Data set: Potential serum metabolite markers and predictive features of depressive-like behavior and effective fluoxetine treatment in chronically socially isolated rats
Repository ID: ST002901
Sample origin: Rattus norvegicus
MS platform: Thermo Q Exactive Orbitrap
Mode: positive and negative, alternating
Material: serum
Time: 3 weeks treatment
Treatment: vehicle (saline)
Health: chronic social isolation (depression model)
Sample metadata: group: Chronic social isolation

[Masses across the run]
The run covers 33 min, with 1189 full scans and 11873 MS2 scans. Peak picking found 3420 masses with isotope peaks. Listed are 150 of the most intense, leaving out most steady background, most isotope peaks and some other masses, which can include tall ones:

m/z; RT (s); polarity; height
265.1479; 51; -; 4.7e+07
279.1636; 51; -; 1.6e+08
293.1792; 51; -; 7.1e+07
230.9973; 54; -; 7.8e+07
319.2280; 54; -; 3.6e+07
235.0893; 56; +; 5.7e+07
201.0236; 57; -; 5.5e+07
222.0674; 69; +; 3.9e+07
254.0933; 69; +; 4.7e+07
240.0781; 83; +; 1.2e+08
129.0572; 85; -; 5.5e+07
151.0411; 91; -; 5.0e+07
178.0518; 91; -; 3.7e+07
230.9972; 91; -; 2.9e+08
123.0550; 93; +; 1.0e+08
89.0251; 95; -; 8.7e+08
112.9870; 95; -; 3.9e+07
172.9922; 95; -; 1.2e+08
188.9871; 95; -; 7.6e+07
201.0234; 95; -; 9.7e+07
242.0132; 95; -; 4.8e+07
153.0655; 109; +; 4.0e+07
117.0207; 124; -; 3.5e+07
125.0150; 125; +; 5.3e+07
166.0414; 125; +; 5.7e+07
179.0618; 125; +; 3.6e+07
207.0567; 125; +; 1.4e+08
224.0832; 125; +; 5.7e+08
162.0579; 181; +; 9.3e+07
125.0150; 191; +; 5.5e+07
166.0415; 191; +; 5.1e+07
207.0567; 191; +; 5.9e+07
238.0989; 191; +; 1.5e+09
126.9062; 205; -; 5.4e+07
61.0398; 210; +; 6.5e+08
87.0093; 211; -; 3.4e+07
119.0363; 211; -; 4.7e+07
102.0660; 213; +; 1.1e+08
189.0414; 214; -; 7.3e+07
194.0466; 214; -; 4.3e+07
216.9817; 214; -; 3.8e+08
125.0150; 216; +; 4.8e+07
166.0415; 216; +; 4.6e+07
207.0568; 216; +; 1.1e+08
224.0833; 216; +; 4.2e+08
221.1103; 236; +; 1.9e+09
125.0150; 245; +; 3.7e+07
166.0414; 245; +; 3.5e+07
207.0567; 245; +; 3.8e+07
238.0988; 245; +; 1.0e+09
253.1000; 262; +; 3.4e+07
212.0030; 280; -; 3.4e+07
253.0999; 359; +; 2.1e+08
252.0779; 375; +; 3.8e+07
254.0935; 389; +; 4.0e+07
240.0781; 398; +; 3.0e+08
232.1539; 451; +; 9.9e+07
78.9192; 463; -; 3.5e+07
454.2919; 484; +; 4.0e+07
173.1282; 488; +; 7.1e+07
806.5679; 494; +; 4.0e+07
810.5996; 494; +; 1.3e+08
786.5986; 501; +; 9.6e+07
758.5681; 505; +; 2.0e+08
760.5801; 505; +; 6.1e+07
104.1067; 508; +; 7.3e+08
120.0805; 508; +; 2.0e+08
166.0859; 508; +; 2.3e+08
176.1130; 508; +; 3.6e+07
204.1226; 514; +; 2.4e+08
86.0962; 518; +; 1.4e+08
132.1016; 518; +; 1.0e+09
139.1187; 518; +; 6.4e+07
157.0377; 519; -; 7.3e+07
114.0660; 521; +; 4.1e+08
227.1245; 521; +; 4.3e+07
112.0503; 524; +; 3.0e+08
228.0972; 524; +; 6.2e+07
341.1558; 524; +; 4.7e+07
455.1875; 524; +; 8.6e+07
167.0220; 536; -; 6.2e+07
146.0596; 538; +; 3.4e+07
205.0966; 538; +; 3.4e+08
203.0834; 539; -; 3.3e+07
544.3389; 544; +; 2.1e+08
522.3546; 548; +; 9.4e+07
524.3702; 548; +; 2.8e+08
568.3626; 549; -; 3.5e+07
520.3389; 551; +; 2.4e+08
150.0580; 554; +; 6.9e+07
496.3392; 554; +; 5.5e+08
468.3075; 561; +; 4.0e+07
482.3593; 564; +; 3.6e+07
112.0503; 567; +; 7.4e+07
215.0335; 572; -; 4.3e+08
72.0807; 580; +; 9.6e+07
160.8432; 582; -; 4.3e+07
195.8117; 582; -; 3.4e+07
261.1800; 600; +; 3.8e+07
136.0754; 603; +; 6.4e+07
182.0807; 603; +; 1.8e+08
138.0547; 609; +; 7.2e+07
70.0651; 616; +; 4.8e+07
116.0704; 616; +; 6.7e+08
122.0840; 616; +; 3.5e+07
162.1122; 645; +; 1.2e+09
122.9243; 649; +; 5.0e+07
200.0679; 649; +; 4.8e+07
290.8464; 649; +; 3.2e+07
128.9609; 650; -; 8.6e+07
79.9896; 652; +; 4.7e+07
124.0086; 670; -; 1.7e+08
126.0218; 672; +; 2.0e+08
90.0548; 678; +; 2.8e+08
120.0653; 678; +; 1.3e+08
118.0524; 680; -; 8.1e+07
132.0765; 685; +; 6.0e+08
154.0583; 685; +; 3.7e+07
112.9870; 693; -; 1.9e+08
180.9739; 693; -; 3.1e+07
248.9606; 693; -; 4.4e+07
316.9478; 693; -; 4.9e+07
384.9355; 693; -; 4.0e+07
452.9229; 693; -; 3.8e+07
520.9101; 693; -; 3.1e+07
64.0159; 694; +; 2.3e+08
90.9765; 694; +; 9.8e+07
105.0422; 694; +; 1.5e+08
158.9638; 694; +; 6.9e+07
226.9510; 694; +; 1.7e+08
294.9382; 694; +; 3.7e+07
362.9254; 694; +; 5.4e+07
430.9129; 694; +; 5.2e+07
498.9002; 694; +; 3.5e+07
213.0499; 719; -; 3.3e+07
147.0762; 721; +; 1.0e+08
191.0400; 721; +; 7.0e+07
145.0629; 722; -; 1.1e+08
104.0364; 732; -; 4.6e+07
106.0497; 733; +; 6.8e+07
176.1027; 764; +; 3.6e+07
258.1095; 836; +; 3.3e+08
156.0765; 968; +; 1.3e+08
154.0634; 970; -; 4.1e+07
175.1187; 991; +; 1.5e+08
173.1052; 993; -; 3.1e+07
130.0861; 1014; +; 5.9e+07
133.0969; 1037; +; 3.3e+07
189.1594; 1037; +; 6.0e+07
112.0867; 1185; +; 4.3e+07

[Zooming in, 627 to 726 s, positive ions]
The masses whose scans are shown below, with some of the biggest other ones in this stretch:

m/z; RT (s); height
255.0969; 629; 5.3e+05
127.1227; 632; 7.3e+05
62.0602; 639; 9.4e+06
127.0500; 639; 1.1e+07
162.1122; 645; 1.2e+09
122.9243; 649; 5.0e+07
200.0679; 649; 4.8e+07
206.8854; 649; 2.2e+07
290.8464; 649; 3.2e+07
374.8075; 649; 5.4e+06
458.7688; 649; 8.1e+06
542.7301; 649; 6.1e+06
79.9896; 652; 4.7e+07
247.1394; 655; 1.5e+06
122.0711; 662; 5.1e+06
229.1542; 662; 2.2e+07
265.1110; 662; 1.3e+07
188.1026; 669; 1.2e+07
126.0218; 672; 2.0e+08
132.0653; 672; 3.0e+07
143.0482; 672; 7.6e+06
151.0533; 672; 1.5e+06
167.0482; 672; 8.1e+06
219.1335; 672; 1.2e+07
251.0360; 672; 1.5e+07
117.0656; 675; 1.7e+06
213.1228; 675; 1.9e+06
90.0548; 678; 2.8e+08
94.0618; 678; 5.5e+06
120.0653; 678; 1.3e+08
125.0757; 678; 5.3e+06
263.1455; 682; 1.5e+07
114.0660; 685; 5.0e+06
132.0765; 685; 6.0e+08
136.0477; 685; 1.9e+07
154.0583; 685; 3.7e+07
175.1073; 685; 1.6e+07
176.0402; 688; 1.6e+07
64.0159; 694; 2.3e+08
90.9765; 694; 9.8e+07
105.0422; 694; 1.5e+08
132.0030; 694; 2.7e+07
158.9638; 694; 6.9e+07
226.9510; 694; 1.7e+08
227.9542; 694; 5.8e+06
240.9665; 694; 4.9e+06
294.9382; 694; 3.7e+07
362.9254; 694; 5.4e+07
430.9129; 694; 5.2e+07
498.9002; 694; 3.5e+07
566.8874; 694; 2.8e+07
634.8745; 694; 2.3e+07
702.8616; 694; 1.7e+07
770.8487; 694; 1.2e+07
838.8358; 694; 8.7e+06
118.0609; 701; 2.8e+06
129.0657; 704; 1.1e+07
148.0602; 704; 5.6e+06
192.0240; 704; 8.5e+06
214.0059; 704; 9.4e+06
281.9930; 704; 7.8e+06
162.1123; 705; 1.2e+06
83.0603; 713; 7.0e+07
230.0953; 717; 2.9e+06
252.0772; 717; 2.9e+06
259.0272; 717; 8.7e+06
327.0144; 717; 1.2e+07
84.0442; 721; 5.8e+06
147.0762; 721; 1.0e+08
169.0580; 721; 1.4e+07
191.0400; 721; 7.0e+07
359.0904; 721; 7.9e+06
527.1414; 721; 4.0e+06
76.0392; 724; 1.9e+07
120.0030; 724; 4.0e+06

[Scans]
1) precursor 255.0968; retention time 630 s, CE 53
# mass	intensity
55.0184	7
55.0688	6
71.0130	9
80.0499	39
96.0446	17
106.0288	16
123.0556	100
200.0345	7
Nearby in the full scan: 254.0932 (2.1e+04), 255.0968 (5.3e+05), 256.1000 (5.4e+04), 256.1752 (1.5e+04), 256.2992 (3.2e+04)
C11H15N2O5+; most likely C11H15N2O5 as [M]+. No structure assigned.
Assigned peaks: 123.0556 C6H7N2O+ | 106.0288 C6H4NO+ | 96.0446 C5H6NO+ | 80.0499 C5H6N+ | 71.0130 C3H3O2+ | 55.0184 C3H3O+
Ranked candidates for C11H15N2O5 [M]+: Nicotinamide riboside, NC(=O)c1ccc[n+](C2OC(CO)C(O)C2O)c1, p=25% | other, p=75%

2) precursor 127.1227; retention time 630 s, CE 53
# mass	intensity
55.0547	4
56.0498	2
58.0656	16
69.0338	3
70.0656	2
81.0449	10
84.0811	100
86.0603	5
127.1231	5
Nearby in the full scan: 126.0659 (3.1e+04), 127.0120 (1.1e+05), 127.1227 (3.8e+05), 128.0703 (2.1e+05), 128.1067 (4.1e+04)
C7H15N2+; most likely C7H14N2 as [M+H]+. No structure assigned.
Assigned peaks: 127.1231 C7H15N2+ precursor | 84.0811 C5H10N+ (C2H5N lost) | 58.0656 C3H8N+ (C4H7N lost)

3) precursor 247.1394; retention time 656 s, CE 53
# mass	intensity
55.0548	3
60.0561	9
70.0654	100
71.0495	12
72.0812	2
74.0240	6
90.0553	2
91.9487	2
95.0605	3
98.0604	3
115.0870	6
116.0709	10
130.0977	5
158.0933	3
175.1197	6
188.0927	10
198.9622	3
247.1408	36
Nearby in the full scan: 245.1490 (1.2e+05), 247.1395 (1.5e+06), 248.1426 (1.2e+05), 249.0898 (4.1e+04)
C9H19N4O4+; most likely C9H18N4O4 as [M+H]+. No structure assigned. Class: Carboxylic acids and derivatives.
Assigned peaks: 247.1408 C9H19N4O4+ precursor | 188.0927 C8H14NO4+ (CH5N3 lost) | 175.1197 C6H15N4O2+ (C3H4O2 lost) | 130.0977 C5H12N3O+ | 116.0709 C5H10NO2+ | 115.0870 C5H11N2O+ | 74.0240 C2H4NO2+ | 71.0495 C4H7O+ | 70.0654 C4H8N+
Ranked candidates for C9H18N4O4 [M+H]+: CC(O)C(=O)NC(CCCNC(=N)N)C(=O)O (in silico), p=19% | Octopine, CC(NC(CCCNC(=N)N)C(=O)O)C(=O)O, p=4% | other, p=77%

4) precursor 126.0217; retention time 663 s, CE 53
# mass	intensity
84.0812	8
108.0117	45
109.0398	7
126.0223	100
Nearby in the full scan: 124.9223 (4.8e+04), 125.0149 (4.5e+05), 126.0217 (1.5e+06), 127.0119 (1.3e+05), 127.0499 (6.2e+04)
The ion is C2H8NO3S+. Possibly formed in the source.
Assigned peaks: 126.0223 C2H8NO3S+ precursor | 108.0117 C2H6NO2S+ (H2O lost)

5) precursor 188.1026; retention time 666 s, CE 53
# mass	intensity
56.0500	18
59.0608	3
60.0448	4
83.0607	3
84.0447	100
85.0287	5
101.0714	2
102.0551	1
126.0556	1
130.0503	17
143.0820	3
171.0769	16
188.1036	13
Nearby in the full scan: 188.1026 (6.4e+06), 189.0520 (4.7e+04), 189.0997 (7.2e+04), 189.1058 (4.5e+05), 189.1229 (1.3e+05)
C7H14N3O3+; most likely C7H13N3O3 as [M+H]+. No structure assigned. Class: Carboxylic acids and derivatives.
Assigned peaks: 188.1036 C7H14N3O3+ precursor | 171.0769 C7H11N2O3+ (NH3 lost) | 130.0503 C5H8NO3+ (C2H6N2 lost) | 85.0287 C4H5O2+ | 84.0447 C4H6NO+ | 56.0500 C3H6N+
Ranked candidates for C7H13N3O3 [M+H]+: CC(=N)NC(=O)CCC(N)C(=O)O (in silico), p=16% | 5-amino-2-(1-aminoethylideneamino)-5-oxopentanoic acid, CC(N)=NC(CCC(N)=O)C(=O)O, p=6% | N-acetyl-2-aminopentanediamide, CC(=O)NC(=O)C(N)CCC(N)=O, p=5% | CC(=O)NC(CCC(=N)N)C(=O)O (in silico), p=4% | other, p=69%

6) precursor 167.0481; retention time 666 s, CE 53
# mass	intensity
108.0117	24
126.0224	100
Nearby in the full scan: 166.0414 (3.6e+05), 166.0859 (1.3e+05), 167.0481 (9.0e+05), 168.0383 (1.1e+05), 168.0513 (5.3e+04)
The ion is C4H11N2O3S+.
Assigned peaks: 126.0224 C2H8NO3S+ (C2H3N lost) | 108.0117 C2H6NO2S+ (C2H5NO lost)

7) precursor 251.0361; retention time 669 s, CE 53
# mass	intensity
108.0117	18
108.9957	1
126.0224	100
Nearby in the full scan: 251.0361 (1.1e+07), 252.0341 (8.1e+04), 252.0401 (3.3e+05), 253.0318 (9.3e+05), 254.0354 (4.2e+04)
The ion is C4H15N2O6S2+.
Assigned peaks: 126.0224 C2H8NO3S+ | 108.0117 C2H6NO2S+

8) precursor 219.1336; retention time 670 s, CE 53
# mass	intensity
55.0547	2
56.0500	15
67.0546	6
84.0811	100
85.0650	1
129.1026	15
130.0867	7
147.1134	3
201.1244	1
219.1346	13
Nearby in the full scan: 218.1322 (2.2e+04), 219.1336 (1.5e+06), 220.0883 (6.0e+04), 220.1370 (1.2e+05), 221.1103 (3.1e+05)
C9H19N2O4+; most likely C9H18N2O4 as [M+H]+. No structure assigned. Class: Carboxylic acids and derivatives.
Assigned peaks: 219.1346 C9H19N2O4+ precursor | 130.0867 C6H12NO2+ (C3H7NO2 lost) | 129.1026 C6H13N2O+ (C3H6O3 lost) | 84.0811 C5H10N+ | 67.0546 C5H7+ | 56.0500 C3H6N+

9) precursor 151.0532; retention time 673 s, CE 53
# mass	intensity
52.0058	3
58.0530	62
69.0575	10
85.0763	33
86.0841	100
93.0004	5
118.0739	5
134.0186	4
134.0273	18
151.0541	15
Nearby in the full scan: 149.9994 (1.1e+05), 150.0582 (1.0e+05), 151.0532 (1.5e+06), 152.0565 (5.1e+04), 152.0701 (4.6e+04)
C4H11N2O2S+; most likely C4H10N2O2S as [M+H]+. No structure assigned.
Assigned peaks: 151.0541 C4H11N2O2S+ precursor | 134.0273 C4H8NO2S+ (NH3 lost) | 93.0004 C2H5O2S+ (C2H6N2 lost) | 85.0763 C4H9N2+ (H2O2S lost)

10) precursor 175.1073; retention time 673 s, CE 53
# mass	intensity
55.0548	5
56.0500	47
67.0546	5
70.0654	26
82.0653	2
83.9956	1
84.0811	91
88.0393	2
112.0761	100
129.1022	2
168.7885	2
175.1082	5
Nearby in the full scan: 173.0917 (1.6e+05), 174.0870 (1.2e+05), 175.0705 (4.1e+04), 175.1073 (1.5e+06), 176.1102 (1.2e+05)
The ion is C7H15N2O3+. Class: Carboxylic acids and derivatives.
Assigned peaks: 175.1082 C7H15N2O3+ precursor | 112.0761 C6H10NO+ (CH5NO2 lost) | 84.0811 C5H10N+ (C2H5NO3 lost) | 70.0654 C4H8N+ | 67.0546 C5H7+ | 56.0500 C3H6N+ | 55.0548 C4H7+
Ranked candidates for C7H14N2O3 [M+H]+: N-epsilon-Formyl-L-lysine, NC(CCCCNC=O)C(=O)O, p=27% | other, p=73%

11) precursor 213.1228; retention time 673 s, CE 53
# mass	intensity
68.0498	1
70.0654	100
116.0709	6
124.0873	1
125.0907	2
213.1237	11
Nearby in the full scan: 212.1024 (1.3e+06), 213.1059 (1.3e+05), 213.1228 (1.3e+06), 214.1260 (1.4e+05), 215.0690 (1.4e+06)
Likely Pro-Pro, O=C(O)C1CCCN1C(=O)C1CCCN1 or a close isomer (C10H16N2O3, [M+H]+).
Assigned peaks: 213.1237 C10H17N2O3+ precursor | 116.0709 C5H10NO2+ (C5H7NO lost) | 70.0654 C4H8N+

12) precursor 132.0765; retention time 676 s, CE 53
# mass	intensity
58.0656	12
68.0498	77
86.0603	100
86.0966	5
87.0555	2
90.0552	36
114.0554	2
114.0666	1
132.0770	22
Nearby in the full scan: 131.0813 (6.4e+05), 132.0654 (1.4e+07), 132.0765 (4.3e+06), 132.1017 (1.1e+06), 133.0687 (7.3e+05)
Neutral formula C4H9N3O2 ([M+H]+); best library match Creatine, SMILES CN(CC(=O)O)C(=N)N.
Assigned peaks: 132.0770 C4H10N3O2+ precursor | 114.0666 C4H8N3O+ (H2O lost) | 90.0552 C3H8NO2+ (CH2N2 lost) | 87.0555 C3H7N2O+ (CH3NO lost) | 58.0656 C3H8N+ (CH2N2O2 lost)

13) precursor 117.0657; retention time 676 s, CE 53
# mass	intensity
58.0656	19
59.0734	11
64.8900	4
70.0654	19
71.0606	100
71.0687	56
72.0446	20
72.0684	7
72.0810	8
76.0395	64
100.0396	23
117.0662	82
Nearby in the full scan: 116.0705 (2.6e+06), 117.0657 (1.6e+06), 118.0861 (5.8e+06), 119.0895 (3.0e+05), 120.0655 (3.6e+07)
The ion is C4H9N2O2+. Class: Carboxylic acids and derivatives.
Assigned peaks: 117.0662 C4H9N2O2+ precursor | 100.0396 C4H6NO2+ (NH3 lost) | 76.0395 C2H6NO2+ (C2H3N lost) | 72.0446 C3H6NO+ (CH3NO lost) | 71.0606 C3H7N2+ (CH2O2 lost) | 58.0656 C3H8N+ (CHNO2 lost)

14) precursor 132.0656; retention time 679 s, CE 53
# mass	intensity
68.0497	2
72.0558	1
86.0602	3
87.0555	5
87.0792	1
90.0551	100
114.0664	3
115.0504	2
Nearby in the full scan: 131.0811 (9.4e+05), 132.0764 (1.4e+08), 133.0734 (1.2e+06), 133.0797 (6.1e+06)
Likely N-acetylalanine, CC(=O)NC(C)C(=O)O (C5H9NO3, [M+H]+). Class: Carboxylic acids and derivatives. The spectrum may be mixed.
Assigned peaks: 90.0551 C3H8NO2+ (C2H2O lost)
Ranked candidates for C5H9NO3 [M+H]+: N-acetylalanine, CC(=O)NC(C)C(=O)O, p=72% | other, p=28%

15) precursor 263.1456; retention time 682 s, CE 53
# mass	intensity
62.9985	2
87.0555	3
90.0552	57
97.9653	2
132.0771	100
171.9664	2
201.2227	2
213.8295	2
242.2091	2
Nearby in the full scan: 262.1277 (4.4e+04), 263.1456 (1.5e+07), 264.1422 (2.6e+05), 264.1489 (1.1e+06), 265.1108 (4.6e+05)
Elutes with scan 12, and the two masses fit one molecule, C4H9N3O2, as [M+H]+ there and [2M+H]+ here. That would make the ion C8H19N6O4+.
Assigned peaks: 132.0771 C4H10N3O2+ | 90.0552 C3H8NO2+

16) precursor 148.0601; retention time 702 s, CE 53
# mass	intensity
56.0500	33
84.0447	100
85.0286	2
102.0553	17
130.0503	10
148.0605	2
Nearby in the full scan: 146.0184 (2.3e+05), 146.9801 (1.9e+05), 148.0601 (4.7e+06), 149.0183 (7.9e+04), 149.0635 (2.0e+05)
C5H9NO4, seen as [M+H]+; assigned to glutamic acid, NC(CCC(=O)O)C(=O)O. Class: Carboxylic acids and derivatives.
Assigned peaks: 148.0605 C5H10NO4+ precursor | 130.0503 C5H8NO3+ (H2O lost) | 102.0553 C4H8NO2+ (CH2O2 lost) | 84.0447 C4H6NO+ (CH2O2 + H2O lost) | 56.0500 C3H6N+ (C2H4O4 lost)
Ranked candidates for C5H9NO4 [M+H]+: glutamic acid, NC(CCC(=O)O)C(=O)O, p=92% | other, p=8%

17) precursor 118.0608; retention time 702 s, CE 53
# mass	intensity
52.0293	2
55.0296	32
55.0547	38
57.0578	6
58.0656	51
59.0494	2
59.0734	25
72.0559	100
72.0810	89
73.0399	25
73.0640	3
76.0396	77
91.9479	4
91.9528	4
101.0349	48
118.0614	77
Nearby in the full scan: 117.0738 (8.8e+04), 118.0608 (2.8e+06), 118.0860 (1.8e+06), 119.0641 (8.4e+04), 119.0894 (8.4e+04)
C3H8N3O2+; most likely C3H7N3O2 as [M+H]+. No structure assigned. Class: Carboxylic acids and derivatives.
Assigned peaks: 118.0614 C3H8N3O2+ precursor | 101.0349 C3H5N2O2+ (NH3 lost) | 76.0396 C2H6NO2+ (CH2N2 lost) | 73.0399 C2H5N2O+ (CH3NO lost) | 55.0296 C2H3N2+ (CH5NO2 lost)

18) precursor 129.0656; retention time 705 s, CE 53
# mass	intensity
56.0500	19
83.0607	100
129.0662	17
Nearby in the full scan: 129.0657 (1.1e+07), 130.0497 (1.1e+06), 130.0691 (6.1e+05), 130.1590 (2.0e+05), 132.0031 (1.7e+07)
The ion is C5H9N2O2+. Class: Carboxylic acids and derivatives.
Assigned peaks: 129.0662 C5H9N2O2+ precursor | 83.0607 C4H7N2+ (CH2O2 lost) | 56.0500 C3H6N+ (C2H3NO2 lost)

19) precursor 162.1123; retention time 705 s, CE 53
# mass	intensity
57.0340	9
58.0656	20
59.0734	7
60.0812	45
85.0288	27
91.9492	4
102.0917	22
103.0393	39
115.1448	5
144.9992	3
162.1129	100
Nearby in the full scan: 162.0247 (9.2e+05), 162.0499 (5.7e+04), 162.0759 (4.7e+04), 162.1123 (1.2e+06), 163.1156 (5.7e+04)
The ion is C7H16NO3+. Class: Organonitrogen compounds.
Assigned peaks: 162.1129 C7H16NO3+ precursor | 103.0393 C4H7O3+ (C3H9N lost) | 102.0917 C5H12NO+ (C2H4O2 lost) | 85.0288 C4H5O2+ | 60.0812 C3H10N+ | 58.0656 C3H8N+ | 57.0340 C3H5O+

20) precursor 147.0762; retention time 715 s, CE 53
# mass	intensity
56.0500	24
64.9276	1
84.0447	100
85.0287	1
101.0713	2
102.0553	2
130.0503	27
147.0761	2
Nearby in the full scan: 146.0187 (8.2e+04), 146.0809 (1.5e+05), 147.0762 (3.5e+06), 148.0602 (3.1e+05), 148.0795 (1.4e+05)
C5H10N2O3, seen as [M+H]+. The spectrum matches Glutamine, NC(=O)CCC(N)C(=O)O (MSI level 2). Class: Carboxylic acids and derivatives.
Assigned peaks: 147.0761 C5H11N2O3+ precursor | 130.0503 C5H8NO3+ (NH3 lost) | 102.0553 C4H8NO2+ (CH3NO lost) | 101.0713 C4H9N2O+ (CH2O2 lost) | 85.0287 C4H5O2+ (CH6N2O lost) | 84.0447 C4H6NO+ (CH5NO2 lost) | 56.0500 C3H6N+ (C2H5NO3 lost)

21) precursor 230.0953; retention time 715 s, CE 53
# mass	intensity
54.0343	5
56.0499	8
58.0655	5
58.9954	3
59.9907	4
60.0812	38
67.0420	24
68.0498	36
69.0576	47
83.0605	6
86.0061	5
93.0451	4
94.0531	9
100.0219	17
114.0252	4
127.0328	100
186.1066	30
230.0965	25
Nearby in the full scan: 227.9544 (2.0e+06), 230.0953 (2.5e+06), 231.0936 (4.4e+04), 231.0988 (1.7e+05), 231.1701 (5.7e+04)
Putatively Ergothioneine (C9H16N3O2S, [M]+): C[N+](C)(C)C(Cc1c[nH]c(=S)[nH]1)C(=O)O. Compound class: Organic acids and derivatives > Carboxylic acids and derivatives.
Assigned peaks: 230.0965 C9H16N3O2S+ precursor | 186.1066 C8H16N3S+ (CO2 lost) | 127.0328 C5H7N2S+ | 100.0219 C4H6NS+ | 93.0451 C5H5N2+ | 86.0061 C3H4NS+ | 83.0605 C4H7N2+ | 68.0498 C4H6N+ | 60.0812 C3H10N+ protonated trimethylamine | 59.9907 CH2NS+ | 58.9954 C2H3S+ | 58.0655 C3H8N+ | 56.0499 C3H6N+

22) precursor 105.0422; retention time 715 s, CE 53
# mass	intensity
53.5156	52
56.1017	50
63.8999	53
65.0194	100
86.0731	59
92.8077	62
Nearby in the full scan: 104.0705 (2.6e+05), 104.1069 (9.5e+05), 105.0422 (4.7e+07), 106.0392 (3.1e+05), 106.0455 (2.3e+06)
The ion is C4H6N2Na+. Another ion of the same compound would help confirm this. Some main peaks are unassigned, so the spectrum may be mixed.

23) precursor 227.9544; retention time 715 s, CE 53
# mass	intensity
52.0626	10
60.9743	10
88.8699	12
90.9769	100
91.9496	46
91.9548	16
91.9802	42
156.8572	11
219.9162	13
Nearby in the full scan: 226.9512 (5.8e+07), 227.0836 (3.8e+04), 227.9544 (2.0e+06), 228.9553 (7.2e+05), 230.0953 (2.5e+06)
Reads as inorganic or metal-containing ion.

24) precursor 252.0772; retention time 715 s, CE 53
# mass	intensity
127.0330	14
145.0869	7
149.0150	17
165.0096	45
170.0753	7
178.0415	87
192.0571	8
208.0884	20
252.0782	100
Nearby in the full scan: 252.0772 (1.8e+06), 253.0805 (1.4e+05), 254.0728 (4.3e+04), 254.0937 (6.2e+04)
Tentatively Ergothioneine, C[N+](C)(C)C(Cc1cnc([S-])[nH]1)C(=O)O (C9H15N3O2S, [M+Na]+). Class: Carboxylic acids and derivatives.
Assigned peaks: 252.0782 C9H15N3NaO2S+ precursor | 208.0884 C8H15N3NaS+ (CO2 lost) | 192.0571 C7H11N3NaS+ (C2H4O2 lost) | 178.0415 C6H9N3NaS+ (C3H6O2 lost) | 170.0753 C7H12N3S+ (C2H3NaO2 lost) | 165.0096 C5H6N2NaOS+ (C4H9NO lost) | 149.0150 C5H6N2NaS+ | 127.0330 C5H7N2S+
Ranked candidates for C9H15N3O2S [M+Na]+: Ergothioneine, C[N+](C)(C)C(Cc1cnc([S-])[nH]1)C(=O)O, p=51% | other, p=49%

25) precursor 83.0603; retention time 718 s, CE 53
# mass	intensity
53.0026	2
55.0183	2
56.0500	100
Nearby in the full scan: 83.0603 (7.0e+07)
C4H7N2+; most likely C4H6N2 as [M+H]+. No structure assigned.
Assigned peaks: 56.0500 C3H6N+ (HCN lost)
Ranked candidates for C4H6N2 [M+H]+: Fomepizole, Cc1cn[nH]c1, p=40% | 1-Methylimidazole, Cn1ccnc1, p=12% | 4-methylimidazole, Cc1cnc[nH]1, p=8% | other, p=40%

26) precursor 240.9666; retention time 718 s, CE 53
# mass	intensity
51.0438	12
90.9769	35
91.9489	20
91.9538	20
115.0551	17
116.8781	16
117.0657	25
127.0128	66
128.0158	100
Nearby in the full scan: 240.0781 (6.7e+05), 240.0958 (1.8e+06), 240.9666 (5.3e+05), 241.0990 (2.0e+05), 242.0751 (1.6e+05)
Probably not a sample metabolite as such: salt cluster ion, C4H3O4F3Na3+. This scan alone may not settle the call.

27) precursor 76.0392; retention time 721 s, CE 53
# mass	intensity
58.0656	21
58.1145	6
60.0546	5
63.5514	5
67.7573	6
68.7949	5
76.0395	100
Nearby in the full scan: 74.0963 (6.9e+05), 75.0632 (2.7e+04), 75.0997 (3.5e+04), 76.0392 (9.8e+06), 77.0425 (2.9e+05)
The ion is C2H6NO2+. This scan alone may not settle the call.

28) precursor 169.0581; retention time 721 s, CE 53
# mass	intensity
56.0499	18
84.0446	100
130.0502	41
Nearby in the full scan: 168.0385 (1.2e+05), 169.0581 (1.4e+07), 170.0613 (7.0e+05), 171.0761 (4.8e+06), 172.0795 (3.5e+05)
Appears at about the same time as scan 20, and the two masses fit one molecule, C5H10N2O3, as [M+H]+ there and [M+Na]+ here. The ion is then C5H10N2NaO3+.
Assigned peaks: 130.0502 C5H8NO3+ (H2NNa lost) | 84.0446 C4H6NO+ (CH4NNaO2 lost) | 56.0499 C3H6N+
Ranked candidates for C5H10N2O3 [M+Na]+: Glutamine, NC(=O)CCC(N)C(=O)O, p=19% | other, p=81%

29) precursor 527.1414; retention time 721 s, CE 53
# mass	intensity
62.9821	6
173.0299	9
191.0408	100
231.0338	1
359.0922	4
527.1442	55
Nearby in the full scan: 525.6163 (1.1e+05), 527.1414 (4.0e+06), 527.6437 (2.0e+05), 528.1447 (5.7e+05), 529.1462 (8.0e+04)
Ranked ion formulas (unconfirmed): C27H24N2NaO8+, score 0.54. If right, neutral C27H24N2O8, [M+Na]+. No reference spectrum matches.

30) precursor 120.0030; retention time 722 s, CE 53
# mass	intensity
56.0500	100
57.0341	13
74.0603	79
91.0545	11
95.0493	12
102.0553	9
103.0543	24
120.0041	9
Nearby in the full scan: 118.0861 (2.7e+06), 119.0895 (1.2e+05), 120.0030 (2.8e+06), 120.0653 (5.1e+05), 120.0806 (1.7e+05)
Formula: undetermined. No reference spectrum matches.

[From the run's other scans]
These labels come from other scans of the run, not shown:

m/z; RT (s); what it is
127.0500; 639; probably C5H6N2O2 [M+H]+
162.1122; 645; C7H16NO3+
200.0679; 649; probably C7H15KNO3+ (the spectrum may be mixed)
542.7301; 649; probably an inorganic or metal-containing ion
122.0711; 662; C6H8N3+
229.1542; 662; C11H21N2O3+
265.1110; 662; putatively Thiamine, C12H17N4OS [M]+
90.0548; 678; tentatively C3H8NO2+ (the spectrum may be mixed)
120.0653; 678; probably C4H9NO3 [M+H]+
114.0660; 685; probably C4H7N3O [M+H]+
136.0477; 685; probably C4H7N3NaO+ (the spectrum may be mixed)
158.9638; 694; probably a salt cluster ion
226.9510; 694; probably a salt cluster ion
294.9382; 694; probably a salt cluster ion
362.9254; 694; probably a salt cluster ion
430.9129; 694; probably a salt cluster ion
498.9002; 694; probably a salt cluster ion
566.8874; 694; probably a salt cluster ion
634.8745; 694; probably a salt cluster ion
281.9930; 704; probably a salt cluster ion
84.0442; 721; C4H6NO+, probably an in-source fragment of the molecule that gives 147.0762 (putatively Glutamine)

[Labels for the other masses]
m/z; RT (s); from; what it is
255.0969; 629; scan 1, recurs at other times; probably C11H15N2O5 [M]+ (perhaps background, or a peak's tail)
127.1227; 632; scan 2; probably C7H14N2 [M+H]+
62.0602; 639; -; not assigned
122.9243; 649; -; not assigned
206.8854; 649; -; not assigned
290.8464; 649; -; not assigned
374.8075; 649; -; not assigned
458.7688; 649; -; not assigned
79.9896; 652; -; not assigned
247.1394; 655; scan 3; probably C9H18N4O4 [M+H]+
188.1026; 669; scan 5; probably C7H13N3O3 [M+H]+
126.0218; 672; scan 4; C2H8NO3S+
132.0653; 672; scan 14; likely N-acetylalanine, C5H9NO3 [M+H]+ (the spectrum may be mixed)
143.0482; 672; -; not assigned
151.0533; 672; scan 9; probably C4H10N2O2S [M+H]+
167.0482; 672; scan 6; C4H11N2O3S+
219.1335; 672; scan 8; probably C9H18N2O4 [M+H]+
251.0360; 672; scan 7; C4H15N2O6S2+
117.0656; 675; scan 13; C4H9N2O2+
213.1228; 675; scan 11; likely Pro-Pro or an isomer, C10H16N2O3 [M+H]+
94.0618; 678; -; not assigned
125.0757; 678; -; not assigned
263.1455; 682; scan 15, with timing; probably [2M+H]+ of the molecule that gives 132.0765 (putatively Creatine)
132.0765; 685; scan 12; putatively Creatine, C4H9N3O2 [M+H]+
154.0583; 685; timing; probably [M+Na]+ of the molecule that gives 132.0765 (putatively Creatine)
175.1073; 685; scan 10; C7H15N2O3+
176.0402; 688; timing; probably [M+2Na-H]+ of the molecule that gives 132.0765 (putatively Creatine)
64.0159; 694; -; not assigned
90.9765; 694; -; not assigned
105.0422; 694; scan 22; probably C4H6N2Na+ (the spectrum may be mixed)
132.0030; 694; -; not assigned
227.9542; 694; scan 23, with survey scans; probably an isotope peak of 226.9510
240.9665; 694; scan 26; probably a salt cluster ion
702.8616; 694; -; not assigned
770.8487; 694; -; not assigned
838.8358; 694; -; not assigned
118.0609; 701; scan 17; probably C3H7N3O2 [M+H]+
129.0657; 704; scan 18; C5H9N2O2+
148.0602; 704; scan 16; glutamic acid, C5H9NO4 [M+H]+
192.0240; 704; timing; probably [M+2Na-H]+ of the molecule that gives 148.0602 (glutamic acid)
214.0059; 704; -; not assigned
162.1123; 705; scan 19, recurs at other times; C7H16NO3+ (perhaps background, or a peak's tail)
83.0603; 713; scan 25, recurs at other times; probably C4H6N2 [M+H]+ (perhaps background, or a peak's tail)
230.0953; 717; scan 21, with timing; putatively Ergothioneine, C9H16N3O2S [M]+, though it may just be [M+H]+ of the molecule that gives 252.0772 (tentatively Ergothioneine)
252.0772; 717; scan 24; tentatively Ergothioneine, C9H15N3O2S [M+Na]+
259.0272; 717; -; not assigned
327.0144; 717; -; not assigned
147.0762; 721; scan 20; putatively Glutamine, C5H10N2O3 [M+H]+
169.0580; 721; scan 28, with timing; probably [M+Na]+ of the molecule that gives 147.0762 (putatively Glutamine)
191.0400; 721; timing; probably [M+2Na-H]+ of the molecule that gives 147.0762 (putatively Glutamine)
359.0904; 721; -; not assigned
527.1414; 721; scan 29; not assigned
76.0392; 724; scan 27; probably C2H6NO2+
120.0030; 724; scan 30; not assigned

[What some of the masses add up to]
- At 685 s, 4 masses probably come from one molecule, putatively Creatine (C4H9N3O2): 132.0765 [M+H]+, 154.0583 [M+Na]+, 176.0402 [M+2Na-H]+ and 263.1455 [2M+H]+.
- At 704 s, 2 masses probably come from one molecule, glutamic acid (C5H9NO4): 148.0602 [M+H]+ and 192.0240 [M+2Na-H]+.
- At 721 s, 4 masses probably come from one molecule, putatively Glutamine (C5H10N2O3): 147.0762 [M+H]+, 169.0580 [M+Na]+, 191.0400 [M+2Na-H]+ and 84.0442 fragment.